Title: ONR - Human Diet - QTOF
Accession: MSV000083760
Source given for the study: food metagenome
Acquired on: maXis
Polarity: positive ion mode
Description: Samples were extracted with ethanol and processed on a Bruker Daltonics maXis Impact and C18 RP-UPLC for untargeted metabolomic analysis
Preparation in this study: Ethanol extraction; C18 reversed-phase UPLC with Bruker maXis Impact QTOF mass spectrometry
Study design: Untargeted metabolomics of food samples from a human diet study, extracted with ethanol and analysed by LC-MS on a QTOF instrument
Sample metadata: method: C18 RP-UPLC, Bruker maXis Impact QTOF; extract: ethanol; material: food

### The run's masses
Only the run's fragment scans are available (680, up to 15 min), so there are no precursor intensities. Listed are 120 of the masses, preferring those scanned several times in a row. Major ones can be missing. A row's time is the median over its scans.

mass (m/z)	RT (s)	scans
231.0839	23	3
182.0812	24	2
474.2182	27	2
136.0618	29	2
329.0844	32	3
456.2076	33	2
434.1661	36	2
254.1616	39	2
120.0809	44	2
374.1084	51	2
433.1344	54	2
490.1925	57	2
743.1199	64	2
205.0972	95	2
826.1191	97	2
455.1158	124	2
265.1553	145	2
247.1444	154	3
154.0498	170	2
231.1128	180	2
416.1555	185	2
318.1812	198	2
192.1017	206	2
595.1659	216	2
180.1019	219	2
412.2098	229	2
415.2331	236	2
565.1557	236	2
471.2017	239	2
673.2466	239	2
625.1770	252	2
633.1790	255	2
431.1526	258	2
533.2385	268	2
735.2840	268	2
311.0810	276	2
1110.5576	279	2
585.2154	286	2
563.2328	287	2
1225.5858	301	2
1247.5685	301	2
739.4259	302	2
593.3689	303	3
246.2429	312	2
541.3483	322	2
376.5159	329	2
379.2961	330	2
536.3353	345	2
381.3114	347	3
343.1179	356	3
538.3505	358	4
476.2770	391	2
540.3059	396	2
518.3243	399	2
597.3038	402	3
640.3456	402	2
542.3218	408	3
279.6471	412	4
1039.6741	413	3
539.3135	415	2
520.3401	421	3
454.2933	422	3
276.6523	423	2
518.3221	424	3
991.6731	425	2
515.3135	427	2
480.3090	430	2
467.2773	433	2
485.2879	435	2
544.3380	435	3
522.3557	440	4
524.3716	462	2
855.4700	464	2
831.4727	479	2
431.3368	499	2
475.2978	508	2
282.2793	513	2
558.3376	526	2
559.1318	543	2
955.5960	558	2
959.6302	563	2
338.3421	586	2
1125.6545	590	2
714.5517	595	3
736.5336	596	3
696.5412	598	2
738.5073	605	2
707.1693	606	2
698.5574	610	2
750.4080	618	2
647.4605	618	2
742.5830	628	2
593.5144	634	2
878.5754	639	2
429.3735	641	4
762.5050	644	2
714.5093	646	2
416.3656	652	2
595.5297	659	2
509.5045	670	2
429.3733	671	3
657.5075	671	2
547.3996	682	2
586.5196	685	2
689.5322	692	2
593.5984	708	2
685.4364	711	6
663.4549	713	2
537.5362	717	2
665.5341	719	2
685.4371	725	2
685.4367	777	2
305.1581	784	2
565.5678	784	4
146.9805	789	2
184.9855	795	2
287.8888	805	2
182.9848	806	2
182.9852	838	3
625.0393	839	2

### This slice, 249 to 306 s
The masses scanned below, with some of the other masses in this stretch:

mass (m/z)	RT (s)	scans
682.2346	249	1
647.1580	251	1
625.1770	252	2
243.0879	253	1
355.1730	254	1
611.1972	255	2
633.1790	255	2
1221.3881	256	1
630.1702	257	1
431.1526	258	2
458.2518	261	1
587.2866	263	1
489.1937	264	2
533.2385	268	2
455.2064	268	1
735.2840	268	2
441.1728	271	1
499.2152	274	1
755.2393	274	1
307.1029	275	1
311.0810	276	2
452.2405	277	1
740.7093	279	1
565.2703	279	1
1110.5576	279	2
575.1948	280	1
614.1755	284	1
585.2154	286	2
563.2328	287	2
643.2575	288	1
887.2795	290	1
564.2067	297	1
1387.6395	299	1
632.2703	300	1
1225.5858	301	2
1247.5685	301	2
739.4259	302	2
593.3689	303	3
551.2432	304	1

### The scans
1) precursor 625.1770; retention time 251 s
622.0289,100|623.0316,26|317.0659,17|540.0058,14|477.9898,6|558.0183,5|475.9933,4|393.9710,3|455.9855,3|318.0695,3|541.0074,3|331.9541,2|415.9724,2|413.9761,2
Ion formula C28H33O16+; adduct and structure open. Much of the strong signal is not assigned to this ion.

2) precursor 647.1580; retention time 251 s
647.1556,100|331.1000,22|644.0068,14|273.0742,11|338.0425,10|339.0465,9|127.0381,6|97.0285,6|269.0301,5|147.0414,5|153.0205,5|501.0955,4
Likely formula C28H32O16 ([M+Na]+, ion C28H32NaO16+). Class: Flavonoids.
Ranked candidates for C28H32O16 [M+Na]+: Isorhamnetin 3-O-neohesperidoside, COc1cc(-c2oc3cc(O)cc(O)c3c(=O)c2OC2OC(CO)C(O)C(O)C2OC2OC(C)C(O)C(O)C2O)ccc1O 0.16 | isorhamnetin-3-O-rutinoside, COc1cc(-c2oc3cc(O)cc(O)c3c(=O)c2OC2OC(COC3OC(C)C(O)C(O)C3O)C(O)C(O)C2O)ccc1O 0.13 | Tamarixetin 3-robinobioside, COc1ccc(-c2oc3cc(O)cc(O)c3c(=O)c2OC2OC(COC3OC(C)C(O)C(O)C3O)C(O)C(O)C2O)cc1O 0.10 | COc1cc(-c2oc3cc(O)cc(O)c3c(=O)c2OCC2OC(OC3OC(C)C(O)C(O)C3O)C(O)C(O)C2O)ccc1O 0.09 | COc1ccc(-c2oc3cc(OC4OC(CO)C(O)C(O)C4OC4OC(C)C(O)C(O)C4O)cc(O)c3c(=O)c2O)cc1O 0.07 | not listed 0.45
Fragment ions: 97.0285 C5H5O2+ | 127.0381 C6H7O3+ | 147.0414 C7H8NaO2+ | 269.0301 C11H9O8+ | 273.0742 C13H14NaO5+ | 331.1000 C12H20NaO9+ | 338.0425 C18H10O7+• | 339.0465 C16H12NaO7+ | 647.1556 C28H32NaO16+ precursor

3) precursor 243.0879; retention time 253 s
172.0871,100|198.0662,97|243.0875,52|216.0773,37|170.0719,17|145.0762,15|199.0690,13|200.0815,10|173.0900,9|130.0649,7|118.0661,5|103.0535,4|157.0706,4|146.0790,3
C12H10N4O2, seen as [M+H]+. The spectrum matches lumichrome, Cc1cc2nc3[nH]c(=O)[nH]c(=O)c3nc2cc1C (MSI level 2). Compound class: Organoheterocyclic compounds > Pteridines and derivatives.
Fragment ions: 103.0535 C8H7+ | 118.0661 C8H8N+ | 130.0649 C9H8N+ | 145.0762 C9H9N2+ (loss of C3H2N2O2) | 170.0719 C10H8N3+ (loss of C2H3NO2) | 172.0871 C10H10N3+ (loss of C2HNO2) | 198.0662 C11H8N3O+ (loss of CH3NO) | 200.0815 C11H10N3O+ (loss of HNCO) | 216.0773 C11H10N3O2+ (loss of HCN) | 243.0875 C12H11N4O2+ precursor

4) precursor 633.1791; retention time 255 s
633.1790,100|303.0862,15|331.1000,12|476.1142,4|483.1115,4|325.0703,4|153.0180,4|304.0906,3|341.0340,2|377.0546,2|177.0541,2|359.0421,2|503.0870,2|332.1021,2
[M+Na]+ of C28H34O15; probably Neohesperidin, COc1ccc(C2CC(=O)c3c(O)cc(OC4OC(CO)C(O)C(O)C4OC4OC(C)C(O)C(O)C4O)cc3O2)cc1O or a near isomer. Class: Flavonoids.
Ranked candidates for C28H34O15 [M+Na]+: Neohesperidin, COc1ccc(C2CC(=O)c3c(O)cc(OC4OC(CO)C(O)C(O)C4OC4OC(C)C(O)C(O)C4O)cc3O2)cc1O 0.10 | Hesperidin, COc1ccc(C2CC(=O)c3c(O)cc(OC4OC(COC5OC(C)C(O)C(O)C5O)C(O)C(O)C4O)cc3O2)cc1O 0.06 | COc1cc(C2CC(=O)c3c(O)cc(OC4OC(CO)C(O)C(O)C4OC4OC(C)C(O)C(O)C4O)cc3O2)ccc1O 0.06 | COc1ccc(C=CC(=O)c2c(O)cc(OC3OC(CO)C(O)C(O)C3OC3OC(C)C(O)C(O)C3O)cc2O)cc1O 0.06 | Clematin, COc1cc(C2CC(=O)c3c(O)cc(OC4OC(COC5OC(C)C(O)C(O)C5O)C(O)C(O)C4O)cc3O2)ccc1O 0.04 | not listed 0.68
Fragment ions: 153.0180 C7H5O4+ | 177.0541 C10H9O3+ | 303.0862 C16H15O6+ | 325.0703 C18H13O6+ | 331.1000 C12H20NaO9+ | 341.0340 C8H14NaO13+ | 359.0421 C8H16NaO14+ | 476.1142 C17H25NaO14+• | 483.1115 C19H24NaO13+ | 633.1790 C28H34NaO15+ precursor

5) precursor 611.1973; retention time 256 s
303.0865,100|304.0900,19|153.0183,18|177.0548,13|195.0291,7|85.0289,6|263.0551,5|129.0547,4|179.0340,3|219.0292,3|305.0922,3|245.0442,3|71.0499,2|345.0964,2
Elutes with scan 4, and the two masses fit one molecule, C28H34O15, as [M+Na]+ there and [M+H]+ here. Going by this scan only: [M+H]+ of C28H34O15; a weak lead is Hesperidin, COc1ccc(C2CC(=O)c3c(O)cc(OC4OC(COC5OC(C)C(O)C(O)C5O)C(O)C(O)C4O)cc3O2)cc1O or something close to it. Class: Flavonoids.
Fragment ions: 85.0289 C4H5O2+ | 129.0547 C6H9O3+ | 153.0183 C7H5O4+ | 177.0548 C10H9O3+ | 195.0291 C9H7O5+ | 263.0551 C13H11O6+ | 303.0865 C16H15O6+

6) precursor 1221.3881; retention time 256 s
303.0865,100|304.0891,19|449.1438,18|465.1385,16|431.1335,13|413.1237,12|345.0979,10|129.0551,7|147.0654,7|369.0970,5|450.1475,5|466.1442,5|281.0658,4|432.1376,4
Ion formula C56H69O30+; adduct and structure open. Class: Flavonoids.
Ranked candidates for C28H34O15 [2M+H]+: Hesperidin, COc1ccc(C2CC(=O)c3c(O)cc(OC4OC(COC5OC(C)C(O)C(O)C5O)C(O)C(O)C4O)cc3O2)cc1O 0.24 | Neohesperidin, COc1ccc(C2CC(=O)c3c(O)cc(OC4OC(CO)C(O)C(O)C4OC4OC(C)C(O)C(O)C4O)cc3O2)cc1O 0.15 | not listed 0.61
Fragment ions: 129.0551 C6H9O3+ | 147.0654 C6H11O4+ | 281.0658 C13H13O7+ | 303.0865 C16H15O6+ | 345.0979 C18H17O7+ | 369.0970 C20H17O7+ | 413.1237 C22H21O8+ | 431.1335 C22H23O9+ | 449.1438 C22H25O10+ | 465.1385 C22H25O11+

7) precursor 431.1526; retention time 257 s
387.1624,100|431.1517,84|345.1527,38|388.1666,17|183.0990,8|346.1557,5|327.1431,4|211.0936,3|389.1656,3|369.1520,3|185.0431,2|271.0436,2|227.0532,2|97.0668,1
Likely formula C17H28O11 ([M+Na]+, ion C17H28NaO11+).
Fragment ions: 183.0990 C8H16NaO3+ | 345.1527 C14H26NaO8+ (loss of C3H2O3) | 387.1624 C16H28NaO9+ (loss of CO2) | 431.1517 C17H28NaO11+ precursor

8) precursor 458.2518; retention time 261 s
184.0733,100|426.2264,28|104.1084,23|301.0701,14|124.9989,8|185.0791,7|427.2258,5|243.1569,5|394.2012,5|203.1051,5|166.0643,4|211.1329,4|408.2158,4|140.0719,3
Tentative composition C19H41NO9P+.
Fragment ions: 184.0733 C5H15NO4P+ | 426.2264 C18H37NO8P+ (loss of CH4O)

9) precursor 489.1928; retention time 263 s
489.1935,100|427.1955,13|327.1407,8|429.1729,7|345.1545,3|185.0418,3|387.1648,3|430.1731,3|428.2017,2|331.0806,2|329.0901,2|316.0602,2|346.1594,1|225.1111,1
Likely formula C20H34O12 ([M+Na]+, ion C20H34NaO12+). Class: Saccharolipids.
Fragment ions: 185.0418 C6H10NaO5+ | 327.1407 C14H24NaO7+ | 345.1545 C16H25O8+ | 387.1648 C18H27O9+ | 427.1955 C19H32NaO9+ (loss of CH2O3) | 429.1729 C18H30NaO10+ (loss of C2H4O2) | 489.1935 C20H34NaO12+ precursor

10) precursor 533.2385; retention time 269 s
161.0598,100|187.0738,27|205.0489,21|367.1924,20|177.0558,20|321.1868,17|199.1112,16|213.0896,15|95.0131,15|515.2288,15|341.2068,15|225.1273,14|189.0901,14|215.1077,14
Likely formula C28H36O10 ([M+H]+, ion C28H37O10+).
Ranked candidates for C28H36O10 [M+H]+: Nomilinic acid, CC(=O)OC(CC(=O)O)C1(C)C(C(C)(C)O)CC(=O)C2(C)C1CCC1(C)C(c3ccoc3)OC(=O)C3OC312 0.48 | CC(=O)OC(C)(C)C1C(=O)CC2(C)C(CCC3(C)C(c4ccoc4)OC(=O)C4OC432)C1(C)C(O)CC(=O)O 0.06 | CC(=O)OC1CC2C(C)(C)OC(=O)CC(O)C2(C)C2C(O)CC3(C)C(c4ccoc4)OC(=O)C4OC43C12C 0.05 | not listed 0.41
Fragment ions: 95.0131 C5H3O2+ | 161.0598 C10H9O2+ | 199.1112 C14H15O+ | 205.0489 C11H9O4+ | 215.1077 C14H15O2+ | 225.1273 C16H17O+ | 515.2288 C28H35O9+ (loss of H2O)

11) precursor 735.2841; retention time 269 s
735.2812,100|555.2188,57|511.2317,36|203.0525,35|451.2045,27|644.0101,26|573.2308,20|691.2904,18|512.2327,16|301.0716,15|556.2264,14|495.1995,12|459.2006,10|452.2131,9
[M+Na]+ of C34H48O16; a weak lead is Nomilinic acid glycoside, CC(=O)OC(CC(=O)O)C1(C)C(C(C)(C)O)CC(=O)C2(C)C1CCC(C)(C(OC1OC(CO)C(O)C(O)C1O)c1ccoc1)C21OC1C(=O)O or something close to it.
Ranked candidates for C34H48O16 [M+Na]+: Nomilinic acid glycoside, CC(=O)OC(CC(=O)O)C1(C)C(C(C)(C)O)CC(=O)C2(C)C1CCC(C)(C(OC1OC(CO)C(O)C(O)C1O)c1ccoc1)C21OC1C(=O)O 0.15 | not listed 0.85
Fragment ions: 203.0525 C6H12NaO6+ | 301.0716 C16H13O6+ | 495.1995 C26H32NaO8+ | 555.2188 C28H36NaO10+ | 556.2264 C28H37NaO10+• | 573.2308 C28H38NaO11+ | 735.2812 C34H48NaO16+ precursor

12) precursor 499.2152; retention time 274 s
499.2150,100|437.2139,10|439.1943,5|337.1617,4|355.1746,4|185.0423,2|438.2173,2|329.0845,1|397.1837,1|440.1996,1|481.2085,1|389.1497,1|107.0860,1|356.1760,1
Likely formula C22H36O11 ([M+Na]+, ion C22H36NaO11+). Class: Saccharolipids.
Ranked candidates for C22H36O11 [M+Na]+: CC(O)(CC(=O)O)CC(=O)OCC1OC(OC2CC3C(O)CC2(C)C3(C)C)C(O)C(O)C1O 0.21 | not listed 0.79
Fragment ions: 107.0860 C8H11+ | 185.0423 C6H10NaO5+ | 329.0845 C12H18NaO9+ | 337.1617 C16H26NaO6+ | 397.1837 C18H30NaO8+ | 437.2139 C21H34NaO8+ (loss of CH2O3) | 439.1943 C20H32NaO9+ (loss of C2H4O2) | 499.2150 C22H36NaO11+ precursor

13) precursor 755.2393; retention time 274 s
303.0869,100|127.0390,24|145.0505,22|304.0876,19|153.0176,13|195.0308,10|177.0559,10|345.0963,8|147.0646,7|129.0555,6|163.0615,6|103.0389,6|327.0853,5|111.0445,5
Likely formula C34H42O19 ([M+H]+, ion C34H43O19+).
Ranked candidates for C34H42O19 [M+H]+: Brutieridin, COc1ccc(C2CC(=O)c3c(O)cc(OC4OC(COC(=O)CC(C)(O)CC(=O)O)C(O)C(O)C4OC4OC(C)C(O)C(O)C4O)cc3O2)cc1O 0.23 | COc1cc(C2CC(=O)c3c(O)cc(OC4OC(COC(=O)CC(C)(O)CC(=O)O)C(O)C(O)C4OC4OC(C)C(O)C(O)C4O)cc3O2)ccc1O 0.18 | not listed 0.59
Fragment ions: 103.0389 C4H7O3+ | 111.0445 C6H7O2+ | 127.0390 C6H7O3+ | 129.0555 C6H9O3+ | 145.0505 C6H9O4+ | 147.0646 C6H11O4+ | 153.0176 C7H5O4+ | 303.0869 C16H15O6+ | 345.0963 C18H17O7+

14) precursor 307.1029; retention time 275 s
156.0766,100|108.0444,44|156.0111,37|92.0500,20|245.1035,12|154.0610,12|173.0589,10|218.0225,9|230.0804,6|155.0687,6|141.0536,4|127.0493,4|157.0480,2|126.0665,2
Fragments with one fitting formula: 156.0766 C6H10N3O2+, 154.0610 C6H8N3O2+, 108.0444 C6H6NO+, 92.0500 C6H6N+.

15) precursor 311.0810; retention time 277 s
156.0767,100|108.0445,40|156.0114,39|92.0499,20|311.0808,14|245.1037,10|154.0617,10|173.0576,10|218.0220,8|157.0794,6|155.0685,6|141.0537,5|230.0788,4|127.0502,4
[M+H]+ of C12H14N4O4S, probably Sulfadimethoxine, COc1cc(NS(=O)(=O)c2ccc(N)cc2)nc(OC)n1. Class: Benzene and substituted derivatives.
Ranked candidates for C12H14N4O4S [M+H]+: Sulfadimethoxine, COc1cc(NS(=O)(=O)c2ccc(N)cc2)nc(OC)n1 0.79 | sulphamoprine, COc1cc(OC)nc(NS(=O)(=O)c2ccc(N)cc2)n1 0.09 | Sulfadoxine, COc1ncnc(NS(=O)(=O)c2ccc(N)cc2)c1OC 0.05 | not listed 0.07
Fragment ions: 92.0499 C6H6N+ (piece *c1ccc(N)cc1) | 108.0445 C6H6NO+ | 154.0617 C6H8N3O2+ (piece *Nc1cc(OC)nc(OC)n1) | 156.0114 C6H6NO2S+ (piece *S(=O)(=O)c1ccc(N)cc1) | 156.0767 C6H10N3O2+ (piece *Nc1cc(OC)nc(OC)n1) | 245.1037 C12H13N4O2+ (loss of H2O2S) | 311.0808 C12H15N4O4S+ precursor

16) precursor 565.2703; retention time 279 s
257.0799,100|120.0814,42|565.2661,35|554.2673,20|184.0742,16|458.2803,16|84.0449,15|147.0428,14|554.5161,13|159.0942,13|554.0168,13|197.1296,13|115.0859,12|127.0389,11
Fragments with one fitting formula: 127.0389 C6H7O3+, 120.0814 C8H10N+, 84.0449 C4H6NO+. Possible markers: 120.0814 (phenylalanine immonium).

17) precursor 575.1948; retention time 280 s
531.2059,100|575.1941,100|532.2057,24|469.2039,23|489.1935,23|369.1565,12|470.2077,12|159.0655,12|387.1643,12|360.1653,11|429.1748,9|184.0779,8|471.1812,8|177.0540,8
Likely formula C23H36O15 ([M+Na]+, ion C23H36NaO15+).
Fragment ions: 159.0655 C7H11O4+ | 177.0540 C10H9O3+ | 469.2039 C21H34NaO10+ | 489.1935 C20H34NaO12+ (loss of C3H2O3) | 531.2059 C22H36NaO13+ (loss of CO2) | 575.1941 C23H36NaO15+ precursor

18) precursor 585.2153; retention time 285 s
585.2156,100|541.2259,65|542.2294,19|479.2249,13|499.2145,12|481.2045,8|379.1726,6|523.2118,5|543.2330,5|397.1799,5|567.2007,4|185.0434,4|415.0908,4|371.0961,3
Likely formula C25H38O14 ([M+Na]+, ion C25H38NaO14+).
Fragment ions: 379.1726 C18H28NaO7+ | 479.2249 C23H36NaO9+ | 481.2045 C22H34NaO10+ | 499.2145 C22H36NaO11+ (loss of C3H2O3) | 541.2259 C24H38NaO12+ (loss of CO2) | 585.2156 C25H38NaO14+ precursor

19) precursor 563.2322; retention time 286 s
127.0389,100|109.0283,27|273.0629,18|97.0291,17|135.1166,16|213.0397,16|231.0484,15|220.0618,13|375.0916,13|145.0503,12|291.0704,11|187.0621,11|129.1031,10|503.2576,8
Comes out with scan 18, and the two masses fit one molecule, C25H38O14, as [M+Na]+ there and [M+H]+ here. Going by this scan only: Fragments with one fitting formula: 135.1166 C10H15+, 127.0389 C6H7O3+, 109.0283 C6H5O2+, 97.0291 C5H5O2+.

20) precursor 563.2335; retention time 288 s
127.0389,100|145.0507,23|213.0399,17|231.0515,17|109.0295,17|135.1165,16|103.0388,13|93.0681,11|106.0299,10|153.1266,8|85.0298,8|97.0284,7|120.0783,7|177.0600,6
Appears at about the same time as scan 18, and the two masses fit one molecule, C25H38O14, as [M+Na]+ there and [M+H]+ here. The ion is then C25H39O14+.
Fragment ions: 97.0284 C5H5O2+ | 103.0388 C4H7O3+ | 109.0295 C6H5O2+ | 127.0389 C6H7O3+ | 135.1165 C10H15+ | 153.1266 C10H17O+ | 213.0399 C9H9O6+

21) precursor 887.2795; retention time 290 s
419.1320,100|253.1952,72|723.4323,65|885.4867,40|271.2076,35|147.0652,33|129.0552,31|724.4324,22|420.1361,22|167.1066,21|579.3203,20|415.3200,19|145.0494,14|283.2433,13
Fragments with one fitting formula: 129.0552 C6H9O3+.

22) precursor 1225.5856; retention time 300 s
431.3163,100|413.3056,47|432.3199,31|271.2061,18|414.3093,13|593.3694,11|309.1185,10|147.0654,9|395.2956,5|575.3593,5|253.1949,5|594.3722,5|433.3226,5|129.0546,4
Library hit: CC1OC(OC2C(CO)OC(OC3CCC4(C)C(=CCC5C4CCC4(C)C5CC5OC6(CCC(C)(COC7OC(CO)C(O)C(O)C7O)O6)C(C)C54)C3)C(OC3OC(CO)C(O)C(OC4OC(CO)C(O)C(O)C4O)C3O)C2O)C(O)C(O)C1O; C57H92O28; [M+H]+. A positional isomer or stereoisomer could give the same spectrum. Class: Steroids and steroid derivatives.
Fragment ions: 129.0546 C6H9O3+ | 147.0654 C6H11O4+ | 253.1949 C19H25+ | 271.2061 C19H27O+ | 309.1185 C12H21O9+ | 395.2956 C27H39O2+ | 413.3056 C27H41O3+ | 431.3163 C27H43O4+

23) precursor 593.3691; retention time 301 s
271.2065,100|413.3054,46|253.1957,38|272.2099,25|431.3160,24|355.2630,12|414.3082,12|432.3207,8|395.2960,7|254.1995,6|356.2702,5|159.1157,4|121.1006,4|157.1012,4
[M+H]+ of C33H52O9; a weak lead is CC1C2C(CC3C4CC=C5CC(O)CCC5(C)C4CCC32C)OC12CCC(C)(COC1OC(CO)C(O)C(O)C1O)O2 or something close to it. Class: Steroids and steroid derivatives.
Fragment ions: 253.1957 C19H25+ | 271.2065 C19H27O+ | 355.2630 C24H35O2+ | 395.2960 C27H39O2+ | 413.3054 C27H41O3+ | 431.3160 C27H43O4+

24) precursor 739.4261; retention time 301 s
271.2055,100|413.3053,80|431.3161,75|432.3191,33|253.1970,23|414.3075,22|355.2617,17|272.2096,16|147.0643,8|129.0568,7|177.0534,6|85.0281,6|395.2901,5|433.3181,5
[M+H]+ of C39H62O13; a weak lead is CC1OC(OC2C(OC3CCC4(C)C(=CCC5C4CCC4(C)C5CC5OC6(CCC(CO)CO6)C(C)C54)C3)OC(CO)C(O)C2O)C(O)C(O)C1O or something close to it. Class: Steroids and steroid derivatives.
Fragment ions: 85.0281 C4H5O2+ | 271.2055 C19H27O+ | 413.3053 C27H41O3+ | 431.3161 C27H43O4+

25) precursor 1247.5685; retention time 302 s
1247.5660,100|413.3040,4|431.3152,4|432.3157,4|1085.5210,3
Appears at about the same time as scan 22, and together they fit one molecule, C57H92O28, as [M+H]+ there and [M+Na]+ here. So this ion is probably C57H92NaO28+.
Ranked candidates for C57H92O28 [M+Na]+: CC1OC(OC2C(CO)OC(OC3CCC4(C)C(=CCC5C4CCC4(C)C5CC5OC6(CCC(C)(COC7OC(CO)C(O)C(O)C7O)O6)C(C)C54)C3)C(OC3OC(CO)C(O)C(OC4OC(CO)C(O)C(O)C4O)C3O)C2O)C(O)C(O)C1O 0.20 | CC1OC(OCC2OC(OC3CCC4(C)C(=CCC5C4CCC4(C)C5CC5OC6(CCC(C)(COC7OC(CO)C(O)C(O)C7O)O6)C(C)C54)C3)C(OC3OC(CO)C(O)C(OC4OC(CO)C(O)C(O)C4O)C3O)C(O)C2O)C(O)C(O)C1O 0.08 | CC1=C(CCC(C)COC2OC(CO)C(O)C(O)C2O)OC2CC3C4CC=C5CC(OC6OC(CO)C(OC7OC(CO)C(O)C(OC8OC(CO)C(O)C(O)C8O)C7OC7OC(CO)C(O)C(O)C7O)C(O)C6O)CCC5(C)C4CCC3(C)C12 0.06 | Avenacoside B, CC1OC(OC2C(OC3CCC4(C)C(=CCC5C4CCC4(C)C5CC5OC6(CCC(C)(COC7OC(CO)C(O)C(O)C7O)O6)C(C)C54)C3)OC(CO)C(OC3OC(CO)C(O)C(OC4OC(CO)C(O)C(O)C4O)C3O)C2O)C(O)C(O)C1O 0.05 | CC(=O)C1C(OC(=O)CCC(C)COC2OC(CO)C(O)C(O)C2O)CC2C3CC=C4CC(OC5OC(CO)C(O)C(OC6OC(C)C(OC7OC(CO)C(O)C(O)C7O)C(O)C6O)C5OC5OC(C)C(O)C(O)C5O)CCC4(C)C3CCC21C 0.03 | not listed 0.58

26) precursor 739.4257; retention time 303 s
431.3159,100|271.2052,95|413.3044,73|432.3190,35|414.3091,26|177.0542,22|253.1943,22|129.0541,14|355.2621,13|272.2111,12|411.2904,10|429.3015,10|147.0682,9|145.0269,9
[M+H]+ of C39H62O13; a weak lead is CC1OC(OC2C(OC3CCC4(C)C(=CCC5C4CCC4(C)C5CC5OC6(CCC(CO)CO6)C(C)C54)C3)OC(CO)C(O)C2O)C(O)C(O)C1O or something close to it. Class: Steroids and steroid derivatives.
Fragment ions: 129.0541 C6H9O3+ | 177.0542 C10H9O3+ | 253.1943 C19H25+ | 271.2052 C19H27O+ | 411.2904 C27H39O3+ | 413.3044 C27H41O3+ | 429.3015 C27H41O4+ | 431.3159 C27H43O4+

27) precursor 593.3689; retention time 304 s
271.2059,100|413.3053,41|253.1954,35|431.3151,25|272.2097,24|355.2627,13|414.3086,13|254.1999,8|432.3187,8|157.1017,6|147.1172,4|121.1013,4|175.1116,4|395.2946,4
[M+H]+ of C33H52O9; a weak lead is CC1C2C(CC3C4CC=C5CC(O)CCC5(C)C4CCC32C)OC12CCC(C)(COC1OC(CO)C(O)C(O)C1O)O2 or something close to it. Class: Steroids and steroid derivatives.
Fragment ions: 157.1017 C12H13+ | 253.1954 C19H25+ | 271.2059 C19H27O+ | 355.2627 C24H35O2+ | 413.3053 C27H41O3+ | 431.3151 C27H43O4+

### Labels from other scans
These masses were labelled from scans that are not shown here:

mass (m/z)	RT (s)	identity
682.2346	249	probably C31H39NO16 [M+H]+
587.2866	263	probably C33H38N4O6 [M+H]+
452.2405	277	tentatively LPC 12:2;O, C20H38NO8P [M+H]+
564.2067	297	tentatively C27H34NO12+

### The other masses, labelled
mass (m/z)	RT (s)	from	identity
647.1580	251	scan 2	probably C28H32O16 [M+Na]+
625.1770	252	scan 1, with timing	probably [M+H]+ of the molecule that gives 647.1580 (C28H32O16)
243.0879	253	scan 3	putatively lumichrome, C12H10N4O2 [M+H]+
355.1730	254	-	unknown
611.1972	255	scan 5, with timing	tentatively Hesperidin or an isomer, C28H34O15 [M+H]+, though it may just be [M+H]+ of the molecule that gives 633.1790 (likely Neohesperidin or an isomer)
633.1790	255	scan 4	likely Neohesperidin or an isomer, C28H34O15 [M+Na]+
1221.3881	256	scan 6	C56H69O30+
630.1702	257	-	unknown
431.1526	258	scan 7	probably C17H28O11 [M+Na]+
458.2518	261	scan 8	tentatively C19H41NO9P+
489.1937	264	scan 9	probably C20H34O12 [M+Na]+
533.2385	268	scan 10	probably C28H36O10 [M+H]+
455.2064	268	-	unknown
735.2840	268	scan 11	tentatively Nomilinic acid glycoside or an isomer, C34H48O16 [M+Na]+
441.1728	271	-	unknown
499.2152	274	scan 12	probably C22H36O11 [M+Na]+
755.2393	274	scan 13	probably C34H42O19 [M+H]+
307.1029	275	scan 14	unknown
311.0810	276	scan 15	likely Sulfadimethoxine, C12H14N4O4S [M+H]+, often an added standard
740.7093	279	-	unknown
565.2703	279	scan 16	unknown
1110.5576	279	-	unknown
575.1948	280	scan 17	probably C23H36O15 [M+Na]+
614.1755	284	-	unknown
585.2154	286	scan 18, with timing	probably [M+Na]+ of the molecule that gives 563.2328 (C25H38O14)
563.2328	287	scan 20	probably C25H38O14 [M+H]+
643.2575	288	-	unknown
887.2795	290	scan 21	unknown
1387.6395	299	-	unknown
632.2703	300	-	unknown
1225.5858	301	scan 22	putatively CC1OC(OC2C(CO)OC(OC3CCC4(C)C(=CCC5C4CCC4(C)C5CC5OC6(CCC(C)(COC7OC(CO)C(O)C(O)C7O)O6)C(C)C54)C3)C(OC3OC(CO)C(O)C(OC4OC(CO)C(O)C(O)C4O)C3O)C2O)C(O)C(O)C1O or an isomer, C57H92O28 [M+H]+
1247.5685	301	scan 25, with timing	probably [M+Na]+ of the molecule that gives 1225.5858 (C57H92O28)
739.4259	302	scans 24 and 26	tentatively CC1OC(OC2C(OC3CCC4(C)C(=CCC5C4CCC4(C)C5CC5OC6(CCC(CO)CO6)C(C)C54)C3)OC(CO)C(O)C2O)C(O)C(O)C1O or an isomer, C39H62O13 [M+H]+
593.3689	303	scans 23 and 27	tentatively CC1C2C(CC3C4CC=C5CC(O)CCC5(C)C4CCC32C)OC12CCC(C)(COC1OC(CO)C(O)C(O)C1O)O2 or an isomer, C33H52O9 [M+H]+
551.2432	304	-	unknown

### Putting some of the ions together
- At 251 s, 2 masses probably come from one molecule, C28H32O16: 647.1580 [M+Na]+ and 625.1770 [M+H]+.
- At 287 s, 2 masses probably come from one molecule, C25H38O14: 563.2328 [M+H]+ and 585.2154 [M+Na]+.
- At 301 s, 2 masses probably come from one molecule, putatively CC1OC(OC2C(CO)OC(OC3CCC4(C)C(=CCC5C4CCC4(C)C5CC5OC6(CCC(C)(COC7OC(CO)C(O)C(O)C7O)O6)C(C)C54)C3)C(OC3OC(CO)C(O)C(OC4OC(CO)C(O)C(O)C4O)C3O)C2O)C(O)C(O)C1O or an isomer (C57H92O28): 1225.5858 [M+H]+ and 1247.5685 [M+Na]+.